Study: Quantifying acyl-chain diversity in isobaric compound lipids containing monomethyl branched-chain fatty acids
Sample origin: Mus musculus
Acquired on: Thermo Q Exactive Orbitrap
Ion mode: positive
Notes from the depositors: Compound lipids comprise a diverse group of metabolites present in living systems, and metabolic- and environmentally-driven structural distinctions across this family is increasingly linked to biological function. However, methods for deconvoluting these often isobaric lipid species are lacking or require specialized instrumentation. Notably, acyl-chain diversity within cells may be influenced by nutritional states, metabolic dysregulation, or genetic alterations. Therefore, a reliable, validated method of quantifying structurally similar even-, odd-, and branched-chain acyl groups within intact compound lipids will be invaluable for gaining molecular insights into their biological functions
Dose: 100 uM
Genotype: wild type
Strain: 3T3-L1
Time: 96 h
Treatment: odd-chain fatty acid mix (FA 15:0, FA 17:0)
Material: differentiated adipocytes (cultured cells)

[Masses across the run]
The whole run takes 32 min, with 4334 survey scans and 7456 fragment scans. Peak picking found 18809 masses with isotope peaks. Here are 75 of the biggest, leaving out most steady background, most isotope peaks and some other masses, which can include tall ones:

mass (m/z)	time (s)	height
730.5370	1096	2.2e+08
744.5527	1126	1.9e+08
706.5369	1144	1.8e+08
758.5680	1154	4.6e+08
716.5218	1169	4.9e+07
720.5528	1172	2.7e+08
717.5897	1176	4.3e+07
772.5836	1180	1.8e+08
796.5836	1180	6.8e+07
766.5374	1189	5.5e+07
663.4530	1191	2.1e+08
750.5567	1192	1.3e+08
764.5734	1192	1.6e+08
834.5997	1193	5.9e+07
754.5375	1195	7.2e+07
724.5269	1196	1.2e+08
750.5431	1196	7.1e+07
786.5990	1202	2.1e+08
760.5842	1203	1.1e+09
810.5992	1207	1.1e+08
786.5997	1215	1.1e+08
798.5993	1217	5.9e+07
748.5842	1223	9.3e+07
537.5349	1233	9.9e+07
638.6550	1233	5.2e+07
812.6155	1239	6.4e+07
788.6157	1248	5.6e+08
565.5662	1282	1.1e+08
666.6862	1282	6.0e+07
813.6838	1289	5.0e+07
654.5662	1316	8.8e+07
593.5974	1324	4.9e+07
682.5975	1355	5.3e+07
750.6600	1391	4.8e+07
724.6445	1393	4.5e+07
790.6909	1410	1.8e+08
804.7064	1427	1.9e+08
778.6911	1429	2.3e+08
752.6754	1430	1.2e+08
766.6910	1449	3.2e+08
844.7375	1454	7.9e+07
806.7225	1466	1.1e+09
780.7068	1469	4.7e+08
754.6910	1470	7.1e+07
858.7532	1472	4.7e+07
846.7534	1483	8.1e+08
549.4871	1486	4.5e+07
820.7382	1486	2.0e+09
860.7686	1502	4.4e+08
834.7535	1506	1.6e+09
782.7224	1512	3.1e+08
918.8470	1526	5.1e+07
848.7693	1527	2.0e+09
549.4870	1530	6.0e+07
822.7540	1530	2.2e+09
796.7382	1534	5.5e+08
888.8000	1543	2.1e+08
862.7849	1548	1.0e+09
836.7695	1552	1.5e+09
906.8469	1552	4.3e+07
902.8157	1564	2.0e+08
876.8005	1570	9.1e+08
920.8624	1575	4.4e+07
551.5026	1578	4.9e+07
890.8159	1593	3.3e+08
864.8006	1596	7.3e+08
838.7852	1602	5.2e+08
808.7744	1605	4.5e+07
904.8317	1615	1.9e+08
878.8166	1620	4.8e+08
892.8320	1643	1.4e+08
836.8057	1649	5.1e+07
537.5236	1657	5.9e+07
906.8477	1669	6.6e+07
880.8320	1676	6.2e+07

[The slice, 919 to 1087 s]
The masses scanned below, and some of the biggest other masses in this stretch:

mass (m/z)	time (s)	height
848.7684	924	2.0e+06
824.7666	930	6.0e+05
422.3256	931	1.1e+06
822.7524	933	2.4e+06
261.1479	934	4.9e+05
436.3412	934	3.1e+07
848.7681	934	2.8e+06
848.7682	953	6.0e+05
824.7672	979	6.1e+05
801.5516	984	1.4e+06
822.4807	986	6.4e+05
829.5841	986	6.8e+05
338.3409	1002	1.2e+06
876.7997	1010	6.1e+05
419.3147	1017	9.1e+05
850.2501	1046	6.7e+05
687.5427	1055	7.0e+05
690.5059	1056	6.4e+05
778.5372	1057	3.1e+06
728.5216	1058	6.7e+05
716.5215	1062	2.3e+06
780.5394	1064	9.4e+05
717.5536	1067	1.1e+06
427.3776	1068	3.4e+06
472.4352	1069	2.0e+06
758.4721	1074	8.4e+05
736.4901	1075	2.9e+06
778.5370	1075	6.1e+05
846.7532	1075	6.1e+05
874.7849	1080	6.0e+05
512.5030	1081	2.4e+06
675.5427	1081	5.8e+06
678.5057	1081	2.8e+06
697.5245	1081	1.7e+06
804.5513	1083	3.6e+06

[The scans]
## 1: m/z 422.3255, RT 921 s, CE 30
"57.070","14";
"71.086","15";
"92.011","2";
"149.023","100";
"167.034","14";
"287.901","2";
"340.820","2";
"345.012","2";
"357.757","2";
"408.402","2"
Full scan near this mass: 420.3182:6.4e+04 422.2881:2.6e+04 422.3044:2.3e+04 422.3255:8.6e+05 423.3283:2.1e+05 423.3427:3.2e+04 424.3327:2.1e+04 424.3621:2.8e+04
C25H44NO4+; most likely C25H40O4 as [M+NH4]+. No structure assigned. Likely class: Benzene and substituted derivatives.
Fragment ions: m/z 167.034 C8H7O4+ | m/z 149.023 C8H5O3+ | m/z 71.086 C5H11+ | m/z 57.070 C4H9+

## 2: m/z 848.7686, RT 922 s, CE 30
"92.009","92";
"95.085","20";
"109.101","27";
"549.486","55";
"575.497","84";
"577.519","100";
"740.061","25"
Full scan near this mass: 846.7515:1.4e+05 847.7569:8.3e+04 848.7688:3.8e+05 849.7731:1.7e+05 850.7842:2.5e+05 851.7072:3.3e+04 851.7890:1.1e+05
Tentative composition C53H102NO6+.
Fragment ions: m/z 577.519 C37H69O4+ | m/z 549.486 C35H65O4+ | m/z 109.101 C8H13+ | m/z 95.085 C7H11+

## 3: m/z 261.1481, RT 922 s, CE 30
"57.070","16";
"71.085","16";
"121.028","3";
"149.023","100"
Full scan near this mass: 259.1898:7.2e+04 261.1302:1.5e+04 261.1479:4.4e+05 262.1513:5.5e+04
The ion is C16H21O3+. Likely class: Benzene and substituted derivatives.
Fragment ions: m/z 149.023 C8H5O3+ | m/z 71.085 C5H11+ | m/z 57.070 C4H9+

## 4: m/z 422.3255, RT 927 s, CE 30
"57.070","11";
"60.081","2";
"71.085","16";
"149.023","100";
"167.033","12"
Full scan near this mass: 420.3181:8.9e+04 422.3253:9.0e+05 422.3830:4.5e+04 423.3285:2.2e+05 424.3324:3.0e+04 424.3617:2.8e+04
C25H44NO4+; most likely C25H40O4 as [M+NH4]+. No structure assigned. Likely class: Benzene and substituted derivatives.
Fragment ions: m/z 167.033 C8H7O4+ | m/z 149.023 C8H5O3+ | m/z 71.085 C5H11+ | m/z 57.070 C4H9+

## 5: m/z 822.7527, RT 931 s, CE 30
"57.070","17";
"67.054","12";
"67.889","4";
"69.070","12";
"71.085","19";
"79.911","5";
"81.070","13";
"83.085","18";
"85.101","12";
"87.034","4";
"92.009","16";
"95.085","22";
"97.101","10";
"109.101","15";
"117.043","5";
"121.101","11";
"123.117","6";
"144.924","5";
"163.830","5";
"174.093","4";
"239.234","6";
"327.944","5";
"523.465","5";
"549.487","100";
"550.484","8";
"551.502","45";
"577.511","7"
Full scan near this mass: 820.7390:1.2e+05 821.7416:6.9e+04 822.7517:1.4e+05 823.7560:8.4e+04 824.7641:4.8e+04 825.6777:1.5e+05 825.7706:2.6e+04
Lipid: TG 48:1 (C51H96O6, [M+NH4]+).
Fragment ions: m/z 551.502 C35H67O4+ | m/z 549.487 C35H65O4+ | m/z 123.117 C9H15+ | m/z 121.101 C9H13+ | m/z 109.101 C8H13+ | m/z 97.101 C7H13+ | m/z 95.085 C7H11+ | m/z 85.101 C6H13+ | m/z 83.085 C6H11+ | m/z 81.070 C6H9+ | m/z 71.085 C5H11+ | m/z 69.070 C5H9+ | m/z 67.054 C5H7+ | m/z 57.070 C4H9+

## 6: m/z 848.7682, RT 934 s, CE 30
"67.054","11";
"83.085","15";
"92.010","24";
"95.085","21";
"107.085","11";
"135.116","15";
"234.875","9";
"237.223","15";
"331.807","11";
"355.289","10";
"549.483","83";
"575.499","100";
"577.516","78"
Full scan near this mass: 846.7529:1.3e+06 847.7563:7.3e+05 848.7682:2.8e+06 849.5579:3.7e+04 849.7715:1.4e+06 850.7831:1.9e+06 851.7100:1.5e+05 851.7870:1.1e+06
Lipid: TG 50:2 (C53H98O6, [M+NH4]+).
Fragment ions: m/z 577.516 C37H69O4+ | m/z 135.116 C10H15+ | m/z 107.085 C8H11+ | m/z 95.085 C7H11+ | m/z 83.085 C6H11+ | m/z 67.054 C5H7+

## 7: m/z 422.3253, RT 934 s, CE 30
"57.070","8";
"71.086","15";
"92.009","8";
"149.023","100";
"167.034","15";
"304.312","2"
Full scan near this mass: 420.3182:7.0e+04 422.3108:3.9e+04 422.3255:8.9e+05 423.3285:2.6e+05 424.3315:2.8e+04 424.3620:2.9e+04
C25H44NO4+; most likely C25H40O4 as [M+NH4]+. No structure assigned.
Fragment ions: m/z 167.034 C8H7O4+ | m/z 149.023 C8H5O3+ | m/z 71.086 C5H11+ | m/z 57.070 C4H9+

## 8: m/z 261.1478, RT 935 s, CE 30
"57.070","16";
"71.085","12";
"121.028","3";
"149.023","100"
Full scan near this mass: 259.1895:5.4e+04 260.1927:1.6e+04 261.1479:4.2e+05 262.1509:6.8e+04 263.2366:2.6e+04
The ion is C16H21O3+.
Fragment ions: m/z 149.023 C8H5O3+ | m/z 71.085 C5H11+ | m/z 57.070 C4H9+

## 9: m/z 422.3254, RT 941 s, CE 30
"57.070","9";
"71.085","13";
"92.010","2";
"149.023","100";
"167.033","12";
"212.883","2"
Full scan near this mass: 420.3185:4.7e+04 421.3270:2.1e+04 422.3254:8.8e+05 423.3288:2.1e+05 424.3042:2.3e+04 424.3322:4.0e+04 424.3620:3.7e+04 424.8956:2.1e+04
C25H44NO4+; most likely C25H40O4 as [M+NH4]+. No structure assigned.
Fragment ions: m/z 167.033 C8H7O4+ | m/z 149.023 C8H5O3+ | m/z 71.085 C5H11+ | m/z 57.070 C4H9+

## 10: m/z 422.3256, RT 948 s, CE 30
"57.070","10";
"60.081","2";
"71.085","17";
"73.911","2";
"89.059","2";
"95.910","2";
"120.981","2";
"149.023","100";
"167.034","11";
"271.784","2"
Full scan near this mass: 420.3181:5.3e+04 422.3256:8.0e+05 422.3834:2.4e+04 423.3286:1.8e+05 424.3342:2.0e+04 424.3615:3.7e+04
C25H44NO4+; most likely C25H40O4 as [M+NH4]+. No structure assigned.
Fragment ions: m/z 167.034 C8H7O4+ | m/z 149.023 C8H5O3+ | m/z 71.085 C5H11+ | m/z 57.070 C4H9+

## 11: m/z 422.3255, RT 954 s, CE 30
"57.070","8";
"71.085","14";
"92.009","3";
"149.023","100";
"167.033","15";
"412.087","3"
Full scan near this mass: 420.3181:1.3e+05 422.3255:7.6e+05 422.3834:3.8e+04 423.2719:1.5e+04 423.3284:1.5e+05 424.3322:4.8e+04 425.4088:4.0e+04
C25H44NO4+; most likely C25H40O4 as [M+NH4]+. No structure assigned. Likely class: Benzene and substituted derivatives.
Fragment ions: m/z 167.033 C8H7O4+ | m/z 149.023 C8H5O3+ | m/z 71.085 C5H11+ | m/z 57.070 C4H9+

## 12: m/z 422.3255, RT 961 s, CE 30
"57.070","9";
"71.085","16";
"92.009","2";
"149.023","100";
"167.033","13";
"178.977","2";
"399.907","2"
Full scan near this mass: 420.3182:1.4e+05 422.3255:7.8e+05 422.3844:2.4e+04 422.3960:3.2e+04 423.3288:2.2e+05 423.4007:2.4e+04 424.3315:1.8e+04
C25H44NO4+; most likely C25H40O4 as [M+NH4]+. No structure assigned.
Fragment ions: m/z 167.033 C8H7O4+ | m/z 149.023 C8H5O3+ | m/z 71.085 C5H11+ | m/z 57.070 C4H9+

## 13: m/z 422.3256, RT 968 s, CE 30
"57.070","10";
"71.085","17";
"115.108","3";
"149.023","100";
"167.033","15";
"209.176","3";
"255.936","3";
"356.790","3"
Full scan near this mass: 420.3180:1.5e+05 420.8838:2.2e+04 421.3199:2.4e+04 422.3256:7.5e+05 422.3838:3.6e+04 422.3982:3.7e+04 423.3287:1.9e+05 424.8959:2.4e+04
C25H44NO4+; most likely C25H40O4 as [M+NH4]+. No structure assigned. Likely class: Benzene and substituted derivatives.
Fragment ions: m/z 167.033 C8H7O4+ | m/z 149.023 C8H5O3+ | m/z 71.085 C5H11+ | m/z 57.070 C4H9+

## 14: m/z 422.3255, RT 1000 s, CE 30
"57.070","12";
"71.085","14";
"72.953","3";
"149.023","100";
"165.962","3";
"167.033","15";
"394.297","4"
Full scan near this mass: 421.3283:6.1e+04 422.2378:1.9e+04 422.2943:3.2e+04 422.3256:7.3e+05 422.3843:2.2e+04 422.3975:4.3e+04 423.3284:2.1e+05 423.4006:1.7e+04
C25H44NO4+; most likely C25H40O4 as [M+NH4]+. No structure assigned.
Fragment ions: m/z 167.033 C8H7O4+ | m/z 149.023 C8H5O3+ | m/z 71.085 C5H11+ | m/z 57.070 C4H9+

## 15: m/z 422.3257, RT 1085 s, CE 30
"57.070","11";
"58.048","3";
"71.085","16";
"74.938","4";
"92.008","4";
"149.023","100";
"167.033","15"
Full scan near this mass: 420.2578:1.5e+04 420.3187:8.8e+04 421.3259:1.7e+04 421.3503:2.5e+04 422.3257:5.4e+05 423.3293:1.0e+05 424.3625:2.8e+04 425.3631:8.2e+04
C25H44NO4+; most likely C25H40O4 as [M+NH4]+. No structure assigned. Likely class: Benzene and substituted derivatives.
Fragment ions: m/z 167.033 C8H7O4+ | m/z 149.023 C8H5O3+ | m/z 71.085 C5H11+ | m/z 57.070 C4H9+

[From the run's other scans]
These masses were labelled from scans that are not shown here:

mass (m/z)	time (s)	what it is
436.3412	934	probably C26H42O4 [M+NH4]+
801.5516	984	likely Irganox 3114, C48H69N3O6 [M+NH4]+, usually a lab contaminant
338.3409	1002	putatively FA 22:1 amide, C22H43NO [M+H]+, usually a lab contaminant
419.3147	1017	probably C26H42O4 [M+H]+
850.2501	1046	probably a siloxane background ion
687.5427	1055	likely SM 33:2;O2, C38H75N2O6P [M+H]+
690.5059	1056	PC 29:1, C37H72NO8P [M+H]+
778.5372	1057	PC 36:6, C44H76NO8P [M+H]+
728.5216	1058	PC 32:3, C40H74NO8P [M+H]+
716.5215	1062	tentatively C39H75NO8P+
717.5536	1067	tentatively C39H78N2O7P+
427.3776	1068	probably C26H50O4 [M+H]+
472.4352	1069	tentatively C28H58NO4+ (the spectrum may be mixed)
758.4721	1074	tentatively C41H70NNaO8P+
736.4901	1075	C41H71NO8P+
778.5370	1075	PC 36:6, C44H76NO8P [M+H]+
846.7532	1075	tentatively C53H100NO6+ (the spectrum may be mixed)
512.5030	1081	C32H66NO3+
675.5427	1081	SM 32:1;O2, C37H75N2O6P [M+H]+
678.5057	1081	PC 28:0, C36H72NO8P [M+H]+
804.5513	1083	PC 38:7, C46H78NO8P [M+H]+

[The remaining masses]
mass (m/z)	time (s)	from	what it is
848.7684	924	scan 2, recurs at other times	tentatively C53H102NO6+ (perhaps background, or a peak's tail)
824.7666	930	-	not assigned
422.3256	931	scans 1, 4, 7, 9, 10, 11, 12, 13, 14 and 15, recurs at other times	probably C25H40O4 [M+NH4]+ (perhaps background, or a peak's tail)
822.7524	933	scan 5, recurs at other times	TG 48:1, C51H96O6 [M+NH4]+ (perhaps background, or a peak's tail)
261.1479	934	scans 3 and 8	C16H21O3+
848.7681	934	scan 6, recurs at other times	TG 50:2, C53H98O6 [M+NH4]+ (perhaps background, or a peak's tail)
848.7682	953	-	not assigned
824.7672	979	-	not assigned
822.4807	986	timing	probably [M+K]+ of the molecule that gives 801.5516 (likely Irganox 3114), usually a lab contaminant
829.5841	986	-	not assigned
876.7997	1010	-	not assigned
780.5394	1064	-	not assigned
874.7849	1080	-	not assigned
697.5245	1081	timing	probably [M+Na]+ of the molecule that gives 675.5427 (SM 32:1;O2)

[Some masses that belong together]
- At 984 s, 2 masses probably come from one molecule, likely Irganox 3114 (C48H69N3O6), usually a lab contaminant: 801.5516 [M+NH4]+ and 822.4807 [M+K]+.
- At 1081 s, 2 masses probably come from one molecule, SM 32:1;O2 (C37H75N2O6P): 675.5427 [M+H]+ and 697.5245 [M+Na]+.